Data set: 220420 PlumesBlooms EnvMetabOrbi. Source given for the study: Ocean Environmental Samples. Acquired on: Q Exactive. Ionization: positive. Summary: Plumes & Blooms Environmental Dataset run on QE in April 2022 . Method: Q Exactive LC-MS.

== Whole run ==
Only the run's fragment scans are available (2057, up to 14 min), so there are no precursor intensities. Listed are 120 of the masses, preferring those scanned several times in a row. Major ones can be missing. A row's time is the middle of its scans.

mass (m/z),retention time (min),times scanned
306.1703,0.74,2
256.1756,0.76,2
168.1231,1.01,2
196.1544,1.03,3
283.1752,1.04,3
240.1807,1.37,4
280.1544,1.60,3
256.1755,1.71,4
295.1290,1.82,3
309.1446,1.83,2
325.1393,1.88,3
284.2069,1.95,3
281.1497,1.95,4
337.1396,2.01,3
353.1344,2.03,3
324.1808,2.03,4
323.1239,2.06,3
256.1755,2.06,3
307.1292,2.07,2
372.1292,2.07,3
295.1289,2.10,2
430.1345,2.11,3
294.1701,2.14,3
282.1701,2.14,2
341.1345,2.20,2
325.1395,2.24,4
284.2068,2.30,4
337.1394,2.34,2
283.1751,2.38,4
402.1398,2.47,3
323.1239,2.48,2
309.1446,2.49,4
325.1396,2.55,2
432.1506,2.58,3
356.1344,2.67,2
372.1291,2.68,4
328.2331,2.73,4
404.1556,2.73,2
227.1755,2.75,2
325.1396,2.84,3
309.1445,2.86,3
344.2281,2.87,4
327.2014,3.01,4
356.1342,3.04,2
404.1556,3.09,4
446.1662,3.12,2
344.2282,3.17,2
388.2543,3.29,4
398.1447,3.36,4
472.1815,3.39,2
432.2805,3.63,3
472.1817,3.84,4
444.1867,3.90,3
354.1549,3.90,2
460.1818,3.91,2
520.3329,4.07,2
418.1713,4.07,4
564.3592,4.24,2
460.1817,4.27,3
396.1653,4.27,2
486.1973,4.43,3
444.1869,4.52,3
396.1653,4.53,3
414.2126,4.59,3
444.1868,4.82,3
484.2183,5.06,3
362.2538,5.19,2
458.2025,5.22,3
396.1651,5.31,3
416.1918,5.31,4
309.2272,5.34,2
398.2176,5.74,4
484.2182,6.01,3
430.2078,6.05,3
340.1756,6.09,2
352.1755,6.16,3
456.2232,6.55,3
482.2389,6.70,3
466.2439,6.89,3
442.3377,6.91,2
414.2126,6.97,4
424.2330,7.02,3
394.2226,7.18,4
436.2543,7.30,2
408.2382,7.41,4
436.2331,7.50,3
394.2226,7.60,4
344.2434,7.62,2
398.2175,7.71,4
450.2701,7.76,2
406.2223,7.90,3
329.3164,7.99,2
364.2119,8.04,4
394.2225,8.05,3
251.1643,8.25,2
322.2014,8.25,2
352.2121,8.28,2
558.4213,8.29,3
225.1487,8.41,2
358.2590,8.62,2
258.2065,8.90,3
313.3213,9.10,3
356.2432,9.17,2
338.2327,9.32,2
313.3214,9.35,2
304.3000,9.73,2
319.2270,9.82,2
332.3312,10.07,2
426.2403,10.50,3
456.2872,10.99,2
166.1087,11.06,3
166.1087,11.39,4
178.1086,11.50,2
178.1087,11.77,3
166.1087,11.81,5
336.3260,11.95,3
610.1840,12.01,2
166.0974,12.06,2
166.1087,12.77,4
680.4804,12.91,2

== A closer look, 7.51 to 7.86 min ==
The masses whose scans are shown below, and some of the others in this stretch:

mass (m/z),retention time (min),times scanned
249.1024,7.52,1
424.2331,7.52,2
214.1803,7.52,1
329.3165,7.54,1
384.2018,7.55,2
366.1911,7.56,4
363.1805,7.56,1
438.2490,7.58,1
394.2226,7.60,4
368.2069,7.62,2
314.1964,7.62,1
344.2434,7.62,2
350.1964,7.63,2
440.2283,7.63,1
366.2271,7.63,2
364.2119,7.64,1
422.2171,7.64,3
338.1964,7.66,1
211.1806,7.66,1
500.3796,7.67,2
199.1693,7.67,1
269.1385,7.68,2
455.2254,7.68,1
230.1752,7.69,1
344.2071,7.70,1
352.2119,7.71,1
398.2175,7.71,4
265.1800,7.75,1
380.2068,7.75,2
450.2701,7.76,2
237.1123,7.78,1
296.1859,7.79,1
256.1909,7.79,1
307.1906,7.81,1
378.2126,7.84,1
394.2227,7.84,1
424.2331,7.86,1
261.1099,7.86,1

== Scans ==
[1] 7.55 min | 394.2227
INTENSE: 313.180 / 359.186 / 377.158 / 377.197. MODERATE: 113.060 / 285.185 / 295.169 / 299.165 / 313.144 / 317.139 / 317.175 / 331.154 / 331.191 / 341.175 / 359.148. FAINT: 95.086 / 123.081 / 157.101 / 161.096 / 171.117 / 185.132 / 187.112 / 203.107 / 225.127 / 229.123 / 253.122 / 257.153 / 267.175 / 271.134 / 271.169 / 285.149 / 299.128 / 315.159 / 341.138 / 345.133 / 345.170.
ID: Ion C21H32NO6+, likely [M+NH4]+ of C21H28O6; structure open.
Annotated peaks:
- 95.086 C7H11+
- 113.060 C6H9O2+
- 123.081 C8H11O+
- 157.101 C12H13+
- 161.096 C11H13O+
- 171.117 C13H15+
- 185.132 C14H17+
- 187.112 C13H15O+
- 203.107 C13H15O2+
- 229.123 C15H17O2+
- 257.153 C17H21O2+
- 267.175 C19H23O+
- 271.169 C18H23O2+
- 285.149 C18H21O3+
- 285.185 C19H25O2+
- 295.169 C20H23O2+
- 299.128 C18H19O4+
- 299.165 C19H23O3+
- 313.144 C19H21O4+
- 313.180 C20H25O3+
- 315.159 C19H23O4+
- 317.139 C18H21O5+
- 317.175 C19H25O4+ (C2H7NO2 lost)
- 331.154 C19H23O5+
- 331.191 C20H27O4+ (CH5NO2 lost)
- 341.175 C21H25O4+ (2 H2O + NH3 lost)
- 345.170 C20H25O5+
- 359.186 C21H27O5+ (H2O + NH3 lost)
- 377.197 C21H29O6+ (NH3 lost)

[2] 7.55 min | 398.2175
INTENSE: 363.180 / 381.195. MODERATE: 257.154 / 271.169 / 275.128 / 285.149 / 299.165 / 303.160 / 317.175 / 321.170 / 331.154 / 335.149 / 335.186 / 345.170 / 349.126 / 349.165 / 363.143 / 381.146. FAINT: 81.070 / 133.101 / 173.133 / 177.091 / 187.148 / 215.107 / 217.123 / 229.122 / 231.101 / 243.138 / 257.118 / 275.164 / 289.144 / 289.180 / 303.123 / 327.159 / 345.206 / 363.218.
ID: Ion C20H32NO7+, likely [M+NH4]+ of C20H28O7; structure open.
Annotated peaks:
- 81.070 C6H9+
- 133.101 C10H13+
- 173.133 C13H17+
- 177.091 C11H13O2+
- 187.148 C14H19+
- 215.107 C14H15O2+
- 217.123 C14H17O2+
- 257.154 C17H21O2+
- 271.169 C18H23O2+
- 275.164 C17H23O3+
- 285.149 C18H21O3+
- 289.144 C17H21O4+
- 289.180 C18H25O3+
- 299.165 C19H23O3+
- 303.123 C17H19O5+
- 303.160 C18H23O4+
- 317.175 C19H25O4+
- 321.170 C18H25O5+ (C2H7NO2 lost)
- 327.159 C20H23O4+
- 331.154 C19H23O5+
- 335.149 C18H23O6+
- 335.186 C19H27O5+ (CH5NO2 lost)
- 345.170 C20H25O5+ (2 H2O + NH3 lost)
- 349.165 C19H25O6+
- 363.180 C20H27O6+ (H2O + NH3 lost)

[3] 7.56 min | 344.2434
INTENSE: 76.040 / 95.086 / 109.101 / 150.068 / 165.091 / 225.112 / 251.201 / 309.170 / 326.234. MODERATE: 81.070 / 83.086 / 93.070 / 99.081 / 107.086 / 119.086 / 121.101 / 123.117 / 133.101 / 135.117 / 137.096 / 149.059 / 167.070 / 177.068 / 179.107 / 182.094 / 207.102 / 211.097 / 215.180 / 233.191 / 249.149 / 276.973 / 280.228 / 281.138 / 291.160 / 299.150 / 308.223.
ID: Ion C18H34NO5+, likely [M+H]+ of C18H33NO5; structure open.
Annotated peaks:
- 76.040 C2H6NO2+
- 81.070 C6H9+
- 83.086 C6H11+
- 93.070 C7H9+
- 95.086 C7H11+
- 99.081 C6H11O+
- 107.086 C8H11+
- 109.101 C8H13+
- 119.086 C9H11+
- 121.101 C9H13+
- 123.117 C9H15+
- 133.101 C10H13+
- 135.117 C10H15+
- 137.096 C9H13O+
- 149.059 C9H9O2+
- 150.068 C9H10O2+•
- 165.091 C10H13O2+
- 167.070 C9H11O3+
- 179.107 C11H15O2+
- 182.094 C10H14O3+•
- 215.180 C16H23+
- 233.191 C16H25O+
- 249.149 C15H21O3+
- 251.201 C16H27O2+ (C2H7NO3 lost)
- 280.228 C17H30NO2+ (CH2O2 + H2O lost)
- 308.223 C18H30NO3+ (2 H2O lost)
- 326.234 C18H32NO4+ (H2O lost)

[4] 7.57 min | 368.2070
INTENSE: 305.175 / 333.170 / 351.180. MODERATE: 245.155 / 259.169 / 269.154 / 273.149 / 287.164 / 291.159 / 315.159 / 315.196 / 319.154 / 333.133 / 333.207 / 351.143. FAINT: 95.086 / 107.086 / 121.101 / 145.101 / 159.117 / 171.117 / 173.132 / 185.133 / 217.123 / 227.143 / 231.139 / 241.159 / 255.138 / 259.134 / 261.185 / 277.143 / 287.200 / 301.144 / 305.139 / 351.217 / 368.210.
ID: Ion C19H30NO6+, likely [M+NH4]+ of C19H26O6; structure open.
Annotated peaks:
- 95.086 C7H11+
- 107.086 C8H11+
- 121.101 C9H13+
- 145.101 C11H13+
- 159.117 C12H15+
- 171.117 C13H15+
- 173.132 C13H17+
- 185.133 C14H17+
- 217.123 C14H17O2+
- 227.143 C16H19O+
- 231.139 C15H19O2+
- 241.159 C17H21O+
- 245.155 C16H21O2+
- 255.138 C17H19O2+
- 259.134 C16H19O3+
- 259.169 C17H23O2+
- 261.185 C17H25O2+
- 269.154 C18H21O2+
- 273.149 C17H21O3+
- 277.143 C16H21O4+ (C3H9NO2 lost)
- 287.164 C18H23O3+
- 291.159 C17H23O4+ (C2H7NO2 lost)
- 301.144 C18H21O4+
- 305.139 C17H21O5+
- 305.175 C18H25O4+ (CH5NO2 lost)
- 315.159 C19H23O4+ (2 H2O + NH3 lost)
- 319.154 C18H23O5+
- 333.170 C19H25O5+ (H2O + NH3 lost)
- 351.180 C19H27O6+ (NH3 lost)
- 368.210 precursor

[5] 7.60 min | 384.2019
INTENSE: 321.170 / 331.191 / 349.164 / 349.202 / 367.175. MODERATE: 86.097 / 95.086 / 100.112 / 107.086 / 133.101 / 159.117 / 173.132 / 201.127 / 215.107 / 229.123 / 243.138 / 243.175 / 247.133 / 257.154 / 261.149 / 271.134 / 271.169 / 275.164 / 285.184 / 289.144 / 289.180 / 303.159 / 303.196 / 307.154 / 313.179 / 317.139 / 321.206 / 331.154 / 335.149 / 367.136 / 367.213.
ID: Composition C19H30NO7+; not identified further.
Annotated peaks:
- 95.086 C7H11+
- 107.086 C8H11+
- 133.101 C10H13+
- 159.117 C12H15+
- 173.132 C13H17+
- 201.127 C14H17O+
- 243.138 C16H19O2+
- 243.175 C17H23O+
- 247.133 C15H19O3+
- 257.154 C17H21O2+
- 261.149 C16H21O3+
- 271.169 C18H23O2+
- 275.164 C17H23O3+
- 289.144 C17H21O4+
- 289.180 C18H25O3+ (CH5NO4 lost)
- 303.159 C18H23O4+
- 307.154 C17H23O5+ (C2H7NO2 lost)
- 317.139 C18H21O5+
- 321.170 C18H25O5+ (CH5NO2 lost)
- 331.154 C19H23O5+ (2 H2O + NH3 lost)
- 335.149 C18H23O6+
- 349.164 C19H25O6+ (H2O + NH3 lost)
- 367.175 C19H27O7+ (NH3 lost)

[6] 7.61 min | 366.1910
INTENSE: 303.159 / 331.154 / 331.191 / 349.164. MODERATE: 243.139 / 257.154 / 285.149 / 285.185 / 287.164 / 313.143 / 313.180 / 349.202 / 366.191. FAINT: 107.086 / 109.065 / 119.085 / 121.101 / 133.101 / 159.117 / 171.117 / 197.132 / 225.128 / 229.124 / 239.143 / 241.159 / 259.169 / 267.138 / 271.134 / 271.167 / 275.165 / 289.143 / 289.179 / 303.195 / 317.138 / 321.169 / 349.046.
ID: Ion C19H28NO6+, likely [M+NH4]+ of C19H24O6; structure open.
Annotated peaks:
- 107.086 C8H11+
- 109.065 C7H9O+
- 119.085 C9H11+
- 121.101 C9H13+
- 133.101 C10H13+
- 159.117 C12H15+
- 171.117 C13H15+
- 197.132 C15H17+
- 225.128 C16H17O+
- 239.143 C17H19O+
- 241.159 C17H21O+
- 243.139 C16H19O2+
- 257.154 C17H21O2+
- 259.169 C17H23O2+
- 267.138 C18H19O2+
- 275.165 C17H23O3+ (C2H5NO3 lost)
- 285.149 C18H21O3+
- 287.164 C18H23O3+ (CH5NO3 lost)
- 289.143 C17H21O4+ (C2H7NO2 lost)
- 289.179 C18H25O3+ (CH3NO3 lost)
- 303.159 C18H23O4+ (CH5NO2 lost)
- 313.143 C19H21O4+ (2 H2O + NH3 lost)
- 317.138 C18H21O5+
- 321.169 C18H25O5+ (CH3NO lost)
- 331.154 C19H23O5+ (H2O + NH3 lost)
- 349.164 C19H25O6+ (NH3 lost)
- 366.191 precursor

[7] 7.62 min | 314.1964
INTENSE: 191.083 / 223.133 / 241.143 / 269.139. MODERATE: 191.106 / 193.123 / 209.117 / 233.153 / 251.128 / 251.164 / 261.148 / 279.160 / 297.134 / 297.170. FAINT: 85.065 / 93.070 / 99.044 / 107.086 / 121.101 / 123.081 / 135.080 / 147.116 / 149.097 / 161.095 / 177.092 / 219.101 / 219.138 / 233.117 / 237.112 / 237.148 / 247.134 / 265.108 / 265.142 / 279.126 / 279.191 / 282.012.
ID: Best ion formula, uncertain: C16H28NO5+.
Annotated peaks:
- 85.065 C5H9O+
- 93.070 C7H9+
- 99.044 C5H7O2+
- 107.086 C8H11+
- 121.101 C9H13+
- 123.081 C8H11O+
- 135.080 C9H11O+
- 147.116 C11H15+
- 149.097 C10H13O+
- 161.095 C11H13O+
- 193.123 C12H17O2+
- 209.117 C12H17O3+
- 219.101 C13H15O3+
- 219.138 C14H19O2+
- 223.133 C13H19O3+ (C3H9NO2 lost)
- 233.117 C14H17O3+
- 233.153 C15H21O2+
- 237.112 C13H17O4+
- 237.148 C14H21O3+ (C2H7NO2 lost)
- 241.143 C13H21O4+ (C3H7NO lost)
- 247.134 C15H19O3+
- 251.128 C14H19O4+
- 251.164 C15H23O3+ (CH5NO2 lost)
- 261.148 C16H21O3+ (2 H2O + NH3 lost)
- 269.139 C14H21O5+ (C2H7N lost)
- 279.160 C16H23O4+ (H2O + NH3 lost)
- 297.170 C16H25O5+ (NH3 lost)

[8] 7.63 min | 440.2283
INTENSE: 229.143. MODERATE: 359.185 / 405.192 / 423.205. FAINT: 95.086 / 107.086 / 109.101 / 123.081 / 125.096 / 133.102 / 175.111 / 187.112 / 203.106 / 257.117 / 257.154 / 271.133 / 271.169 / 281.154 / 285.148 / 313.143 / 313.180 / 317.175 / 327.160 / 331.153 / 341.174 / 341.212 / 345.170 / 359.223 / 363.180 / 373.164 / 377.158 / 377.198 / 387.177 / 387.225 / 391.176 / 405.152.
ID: Ion C22H34NO8+, likely [M+NH4]+ of C22H30O8; structure open.
Annotated peaks:
- 95.086 C7H11+
- 107.086 C8H11+
- 109.101 C8H13+
- 123.081 C8H11O+
- 125.096 C8H13O+
- 133.102 C10H13+
- 175.111 C12H15O+
- 187.112 C13H15O+
- 229.143 C12H21O4+
- 257.154 C17H21O2+
- 271.169 C18H23O2+
- 281.154 C19H21O2+
- 313.143 C19H21O4+
- 313.180 C20H25O3+
- 317.175 C19H25O4+
- 327.160 C20H23O4+
- 341.174 C21H25O4+
- 345.170 C20H25O5+
- 359.185 C21H27O5+
- 363.180 C20H27O6+ (C2H7NO2 lost)
- 373.164 C21H25O6+
- 387.225 C19H33NO7+•
- 391.176 C21H27O7+
- 405.192 C22H29O7+ (H2O + NH3 lost)

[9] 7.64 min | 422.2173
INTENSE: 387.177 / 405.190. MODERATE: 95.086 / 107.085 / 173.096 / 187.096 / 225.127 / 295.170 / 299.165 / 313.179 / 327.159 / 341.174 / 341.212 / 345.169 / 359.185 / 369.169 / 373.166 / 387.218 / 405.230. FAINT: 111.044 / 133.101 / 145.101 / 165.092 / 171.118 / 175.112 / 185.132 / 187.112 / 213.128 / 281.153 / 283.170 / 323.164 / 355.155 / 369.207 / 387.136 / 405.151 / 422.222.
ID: Ion C22H32NO7+, likely [M+NH4]+ of C22H28O7; structure open.
Annotated peaks:
- 95.086 C7H11+
- 107.085 C8H11+
- 111.044 C6H7O2+
- 133.101 C10H13+
- 145.101 C11H13+
- 165.092 C10H13O2+
- 171.118 C13H15+
- 173.096 C12H13O+
- 175.112 C12H15O+
- 185.132 C14H17+
- 187.096 C9H15O4+
- 187.112 C13H15O+
- 213.128 C15H17O+
- 225.127 C16H17O+
- 281.153 C19H21O2+
- 283.170 C19H23O2+
- 295.170 C20H23O2+
- 299.165 C19H23O3+
- 313.179 C20H25O3+
- 323.164 C21H23O3+
- 327.159 C20H23O4+
- 341.174 C21H25O4+
- 345.169 C20H25O5+ (C2H7NO2 lost)
- 355.155 C21H23O5+
- 359.185 C21H27O5+ (CH5NO2 lost)
- 369.169 C22H25O5+ (2 H2O + NH3 lost)
- 373.166 C21H25O6+
- 405.190 C22H29O7+ (NH3 lost)
- 422.222 precursor

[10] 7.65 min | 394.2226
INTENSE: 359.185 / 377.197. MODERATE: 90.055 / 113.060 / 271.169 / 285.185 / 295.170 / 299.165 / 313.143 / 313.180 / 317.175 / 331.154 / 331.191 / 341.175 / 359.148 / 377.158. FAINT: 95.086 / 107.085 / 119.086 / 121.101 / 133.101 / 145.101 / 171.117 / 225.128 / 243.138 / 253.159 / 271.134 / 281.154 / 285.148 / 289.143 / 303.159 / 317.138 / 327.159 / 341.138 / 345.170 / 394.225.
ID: Composition C21H32NO6+; not identified further.
Annotated peaks:
- 95.086 C7H11+
- 107.085 C8H11+
- 113.060 C6H9O2+
- 119.086 C9H11+
- 121.101 C9H13+
- 133.101 C10H13+
- 145.101 C11H13+
- 171.117 C13H15+
- 243.138 C16H19O2+
- 253.159 C18H21O+
- 271.169 C18H23O2+
- 281.154 C19H21O2+
- 285.148 C18H21O3+
- 285.185 C19H25O2+
- 289.143 C17H21O4+
- 295.170 C20H23O2+
- 299.165 C19H23O3+
- 303.159 C18H23O4+ (C3H9NO2 lost)
- 313.143 C19H21O4+
- 313.180 C20H25O3+
- 317.138 C18H21O5+
- 317.175 C19H25O4+ (C2H7NO2 lost)
- 327.159 C20H23O4+
- 331.154 C19H23O5+
- 331.191 C20H27O4+ (CH5NO2 lost)
- 341.175 C21H25O4+ (2 H2O + NH3 lost)
- 345.170 C20H25O5+
- 359.185 C21H27O5+ (H2O + NH3 lost)
- 377.197 C21H29O6+ (NH3 lost)
- 394.225 precursor

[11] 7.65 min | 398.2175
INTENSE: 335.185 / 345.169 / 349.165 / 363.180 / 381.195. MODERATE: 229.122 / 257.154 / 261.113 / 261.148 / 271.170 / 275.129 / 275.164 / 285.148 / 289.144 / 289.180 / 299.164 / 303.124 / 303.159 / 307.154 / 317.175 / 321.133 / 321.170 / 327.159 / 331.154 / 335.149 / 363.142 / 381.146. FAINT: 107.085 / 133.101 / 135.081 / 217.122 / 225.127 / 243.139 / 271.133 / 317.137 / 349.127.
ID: Ion C20H32NO7+, likely [M+NH4]+ of C20H28O7; structure open.
Annotated peaks:
- 107.085 C8H11+
- 133.101 C10H13+
- 135.081 C9H11O+
- 217.122 C14H17O2+
- 257.154 C17H21O2+
- 261.148 C16H21O3+
- 271.133 C17H19O3+
- 271.170 C18H23O2+
- 275.164 C17H23O3+
- 285.148 C18H21O3+
- 289.144 C17H21O4+
- 289.180 C18H25O3+
- 299.164 C19H23O3+
- 303.124 C17H19O5+
- 303.159 C18H23O4+
- 307.154 C17H23O5+ (C3H9NO2 lost)
- 317.175 C19H25O4+
- 321.133 C17H21O6+
- 321.170 C18H25O5+ (C2H7NO2 lost)
- 327.159 C20H23O4+
- 331.154 C19H23O5+
- 335.149 C18H23O6+
- 335.185 C19H27O5+ (CH5NO2 lost)
- 345.169 C20H25O5+ (2 H2O + NH3 lost)
- 349.165 C19H25O6+
- 363.180 C20H27O6+ (H2O + NH3 lost)

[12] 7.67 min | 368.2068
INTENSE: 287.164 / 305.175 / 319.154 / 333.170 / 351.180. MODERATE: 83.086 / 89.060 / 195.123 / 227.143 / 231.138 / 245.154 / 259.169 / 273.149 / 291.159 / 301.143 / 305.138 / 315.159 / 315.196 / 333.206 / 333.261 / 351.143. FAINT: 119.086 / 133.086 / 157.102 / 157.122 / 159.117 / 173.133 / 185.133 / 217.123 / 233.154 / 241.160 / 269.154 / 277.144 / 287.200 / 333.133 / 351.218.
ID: Ion C19H30NO6+, likely [M+NH4]+ of C19H26O6; structure open.
Annotated peaks:
- 83.086 C6H11+
- 89.060 C4H9O2+
- 119.086 C9H11+
- 133.086 C6H13O3+
- 157.102 C12H13+
- 157.122 C9H17O2+
- 159.117 C12H15+
- 173.133 C13H17+
- 185.133 C14H17+
- 195.123 C8H19O5+
- 217.123 C14H17O2+
- 227.143 C16H19O+
- 231.138 C15H19O2+
- 233.154 C15H21O2+
- 241.160 C17H21O+
- 245.154 C16H21O2+
- 259.169 C17H23O2+
- 269.154 C18H21O2+
- 273.149 C17H21O3+
- 277.144 C16H21O4+ (C3H9NO2 lost)
- 287.164 C18H23O3+
- 291.159 C17H23O4+ (C2H7NO2 lost)
- 301.143 C18H21O4+
- 305.138 C17H21O5+
- 305.175 C18H25O4+ (CH5NO2 lost)
- 315.159 C19H23O4+ (2 H2O + NH3 lost)
- 319.154 C18H23O5+
- 333.170 C19H25O5+ (H2O + NH3 lost)
- 351.180 C19H27O6+ (NH3 lost)

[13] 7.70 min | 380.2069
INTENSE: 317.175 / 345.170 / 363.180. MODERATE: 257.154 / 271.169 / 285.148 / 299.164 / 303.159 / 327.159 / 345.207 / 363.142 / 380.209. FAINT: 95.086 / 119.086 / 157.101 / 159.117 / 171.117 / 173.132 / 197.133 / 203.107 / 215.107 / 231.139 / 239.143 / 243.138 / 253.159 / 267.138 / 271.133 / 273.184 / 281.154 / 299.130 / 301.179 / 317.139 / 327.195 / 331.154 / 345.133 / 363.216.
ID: Ion C20H30NO6+, likely [M+NH4]+ of C20H26O6; structure open.
Annotated peaks:
- 95.086 C7H11+
- 119.086 C9H11+
- 157.101 C12H13+
- 159.117 C12H15+
- 171.117 C13H15+
- 173.132 C13H17+
- 197.133 C15H17+
- 203.107 C13H15O2+
- 215.107 C14H15O2+
- 231.139 C15H19O2+
- 239.143 C17H19O+
- 243.138 C16H19O2+
- 253.159 C18H21O+
- 257.154 C17H21O2+
- 267.138 C18H19O2+
- 271.133 C17H19O3+
- 271.169 C18H23O2+
- 273.184 C18H25O2+
- 281.154 C19H21O2+
- 285.148 C18H21O3+
- 299.164 C19H23O3+
- 303.159 C18H23O4+ (C2H7NO2 lost)
- 317.139 C18H21O5+
- 317.175 C19H25O4+ (CH5NO2 lost)
- 327.159 C20H23O4+ (2 H2O + NH3 lost)
- 331.154 C19H23O5+
- 345.170 C20H25O5+ (H2O + NH3 lost)
- 363.180 C20H27O6+ (NH3 lost)
- 380.209 precursor

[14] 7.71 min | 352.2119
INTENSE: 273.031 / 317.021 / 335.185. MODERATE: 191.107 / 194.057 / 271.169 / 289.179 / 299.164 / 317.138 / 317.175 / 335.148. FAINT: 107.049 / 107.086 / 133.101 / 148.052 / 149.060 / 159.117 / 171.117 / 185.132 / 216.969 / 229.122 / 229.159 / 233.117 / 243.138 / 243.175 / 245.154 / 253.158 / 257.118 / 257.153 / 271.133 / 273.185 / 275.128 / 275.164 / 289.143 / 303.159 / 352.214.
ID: Composition C19H30NO5+; not identified further.

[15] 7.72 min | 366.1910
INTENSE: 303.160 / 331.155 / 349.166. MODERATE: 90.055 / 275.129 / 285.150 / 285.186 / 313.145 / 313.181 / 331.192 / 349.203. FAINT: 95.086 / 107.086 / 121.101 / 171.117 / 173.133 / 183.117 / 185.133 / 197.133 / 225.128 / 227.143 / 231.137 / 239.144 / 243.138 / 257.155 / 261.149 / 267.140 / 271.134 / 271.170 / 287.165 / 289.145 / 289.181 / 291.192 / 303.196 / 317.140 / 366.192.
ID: Composition C19H28NO6+; not identified further.
Annotated peaks:
- 95.086 C7H11+
- 107.086 C8H11+
- 121.101 C9H13+
- 171.117 C13H15+
- 173.133 C13H17+
- 183.117 C14H15+
- 185.133 C14H17+
- 197.133 C15H17+
- 225.128 C16H17O+
- 227.143 C16H19O+
- 239.144 C17H19O+
- 243.138 C16H19O2+
- 257.155 C17H21O2+
- 261.149 C16H21O3+
- 271.134 C17H19O3+
- 271.170 C18H23O2+ (CH5NO4 lost)
- 275.129 C16H19O4+ (C3H9NO2 lost)
- 285.150 C18H21O3+
- 287.165 C18H23O3+ (CH5NO3 lost)
- 289.145 C17H21O4+ (C2H7NO2 lost)
- 289.181 C18H25O3+ (CH3NO3 lost)
- 303.160 C18H23O4+ (CH5NO2 lost)
- 313.145 C19H21O4+ (2 H2O + NH3 lost)
- 317.140 C18H21O5+
- 331.155 C19H23O5+ (H2O + NH3 lost)
- 349.166 C19H25O6+ (NH3 lost)
- 366.192 precursor

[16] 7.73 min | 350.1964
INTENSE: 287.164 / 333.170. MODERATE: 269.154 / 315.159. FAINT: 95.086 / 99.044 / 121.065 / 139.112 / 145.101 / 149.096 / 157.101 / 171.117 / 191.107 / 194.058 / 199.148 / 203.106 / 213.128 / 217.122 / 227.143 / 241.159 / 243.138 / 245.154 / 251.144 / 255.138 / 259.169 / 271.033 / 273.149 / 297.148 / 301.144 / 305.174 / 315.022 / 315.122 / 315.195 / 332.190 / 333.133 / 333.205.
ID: Composition C19H28NO5+; not identified further.
Annotated peaks:
- 95.086 C7H11+
- 99.044 C5H7O2+
- 121.065 C8H9O+
- 145.101 C11H13+
- 149.096 C10H13O+
- 157.101 C12H13+
- 171.117 C13H15+
- 191.107 C12H15O2+
- 199.148 C15H19+
- 203.106 C13H15O2+
- 227.143 C16H19O+
- 241.159 C17H21O+
- 245.154 C16H21O2+
- 255.138 C17H19O2+
- 259.169 C17H23O2+ (C2H5NO3 lost)
- 269.154 C18H21O2+
- 273.149 C17H21O3+ (C2H7NO2 lost)
- 287.164 C18H23O3+ (CH5NO2 lost)
- 297.148 C19H21O3+ (2 H2O + NH3 lost)
- 301.144 C18H21O4+
- 305.174 C18H25O4+ (CH3NO lost)
- 315.159 C19H23O4+ (H2O + NH3 lost)
- 333.170 C19H25O5+ (NH3 lost)

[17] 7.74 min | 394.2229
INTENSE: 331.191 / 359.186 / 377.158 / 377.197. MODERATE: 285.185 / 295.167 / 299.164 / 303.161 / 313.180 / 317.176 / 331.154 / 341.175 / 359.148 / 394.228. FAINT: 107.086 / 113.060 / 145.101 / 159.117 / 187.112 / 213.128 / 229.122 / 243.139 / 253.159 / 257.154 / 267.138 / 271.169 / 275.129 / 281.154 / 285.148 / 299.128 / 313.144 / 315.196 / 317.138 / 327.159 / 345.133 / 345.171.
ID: Ion C21H32NO6+, likely [M+NH4]+ of C21H28O6; structure open.
Annotated peaks:
- 107.086 C8H11+
- 113.060 C6H9O2+
- 145.101 C11H13+
- 159.117 C12H15+
- 187.112 C13H15O+
- 213.128 C15H17O+
- 229.122 C15H17O2+
- 243.139 C16H19O2+
- 253.159 C18H21O+
- 257.154 C17H21O2+
- 267.138 C18H19O2+
- 271.169 C18H23O2+
- 275.129 C16H19O4+
- 281.154 C19H21O2+
- 285.148 C18H21O3+
- 285.185 C19H25O2+
- 299.128 C18H19O4+
- 299.164 C19H23O3+
- 313.144 C19H21O4+
- 313.180 C20H25O3+
- 315.196 C20H27O3+ (CH5NO3 lost)
- 317.138 C18H21O5+
- 327.159 C20H23O4+
- 331.154 C19H23O5+
- 331.191 C20H27O4+ (CH5NO2 lost)
- 341.175 C21H25O4+ (2 H2O + NH3 lost)
- 345.171 C20H25O5+
- 359.186 C21H27O5+ (H2O + NH3 lost)
- 377.197 C21H29O6+ (NH3 lost)

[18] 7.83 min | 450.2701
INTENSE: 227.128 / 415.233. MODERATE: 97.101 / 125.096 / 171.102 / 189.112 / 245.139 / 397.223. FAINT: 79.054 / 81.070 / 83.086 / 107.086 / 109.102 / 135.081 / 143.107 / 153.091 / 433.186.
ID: Best ion formula, uncertain: C21H40NO9+.
Annotated peaks:
- 83.086 C6H11+
- 97.101 C7H13+
- 107.086 C8H11+
- 125.096 C8H13O+
- 135.081 C9H11O+
- 153.091 C9H13O2+
- 171.102 C9H15O3+
- 189.112 C9H17O4+
- 227.128 C12H19O4+
- 245.139 C12H21O5+
- 397.223 C21H33O7+ (2 H2O + NH3 lost)
- 415.233 C21H35O8+ (H2O + NH3 lost)

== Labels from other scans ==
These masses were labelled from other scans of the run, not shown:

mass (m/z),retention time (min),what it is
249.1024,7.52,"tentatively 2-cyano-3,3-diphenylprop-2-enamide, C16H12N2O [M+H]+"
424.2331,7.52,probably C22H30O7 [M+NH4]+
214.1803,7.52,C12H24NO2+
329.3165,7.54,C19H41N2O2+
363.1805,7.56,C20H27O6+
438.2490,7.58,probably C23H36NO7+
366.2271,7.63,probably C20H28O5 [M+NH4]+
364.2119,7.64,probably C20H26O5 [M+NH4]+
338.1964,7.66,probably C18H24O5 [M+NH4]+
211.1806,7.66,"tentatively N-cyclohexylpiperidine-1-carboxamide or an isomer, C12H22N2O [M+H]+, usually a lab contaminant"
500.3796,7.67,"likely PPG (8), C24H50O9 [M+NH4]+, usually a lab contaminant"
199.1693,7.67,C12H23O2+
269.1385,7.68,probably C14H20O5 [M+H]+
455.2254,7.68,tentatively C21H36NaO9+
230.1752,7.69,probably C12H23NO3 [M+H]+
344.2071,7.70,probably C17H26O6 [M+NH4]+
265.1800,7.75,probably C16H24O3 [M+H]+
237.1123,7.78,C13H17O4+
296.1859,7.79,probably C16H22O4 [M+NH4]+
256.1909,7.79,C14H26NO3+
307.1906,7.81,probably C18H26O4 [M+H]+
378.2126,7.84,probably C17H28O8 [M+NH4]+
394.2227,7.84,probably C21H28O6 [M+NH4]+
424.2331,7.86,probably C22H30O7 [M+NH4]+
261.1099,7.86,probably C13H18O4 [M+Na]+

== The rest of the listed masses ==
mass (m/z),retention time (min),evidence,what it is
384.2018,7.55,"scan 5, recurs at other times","C19H30NO7+ (perhaps background, or a peak's tail)"
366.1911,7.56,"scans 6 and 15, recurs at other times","probably C19H24O6 [M+NH4]+ (perhaps background, or a peak's tail)"
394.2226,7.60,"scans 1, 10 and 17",probably C21H28O6 [M+NH4]+
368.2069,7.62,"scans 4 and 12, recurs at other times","probably C19H26O6 [M+NH4]+ (perhaps background, or a peak's tail)"
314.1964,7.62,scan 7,tentatively C16H28NO5+
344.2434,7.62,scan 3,probably C18H33NO5 [M+H]+
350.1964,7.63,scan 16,C19H28NO5+
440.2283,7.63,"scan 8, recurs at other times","probably C22H30O8 [M+NH4]+ (perhaps background, or a peak's tail)"
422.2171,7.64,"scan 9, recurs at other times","probably C22H28O7 [M+NH4]+ (perhaps background, or a peak's tail)"
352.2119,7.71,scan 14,probably C19H30NO5+
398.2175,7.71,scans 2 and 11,probably C20H28O7 [M+NH4]+
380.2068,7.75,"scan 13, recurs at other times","probably C20H26O6 [M+NH4]+ (perhaps background, or a peak's tail)"
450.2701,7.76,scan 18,tentatively C21H40NO9+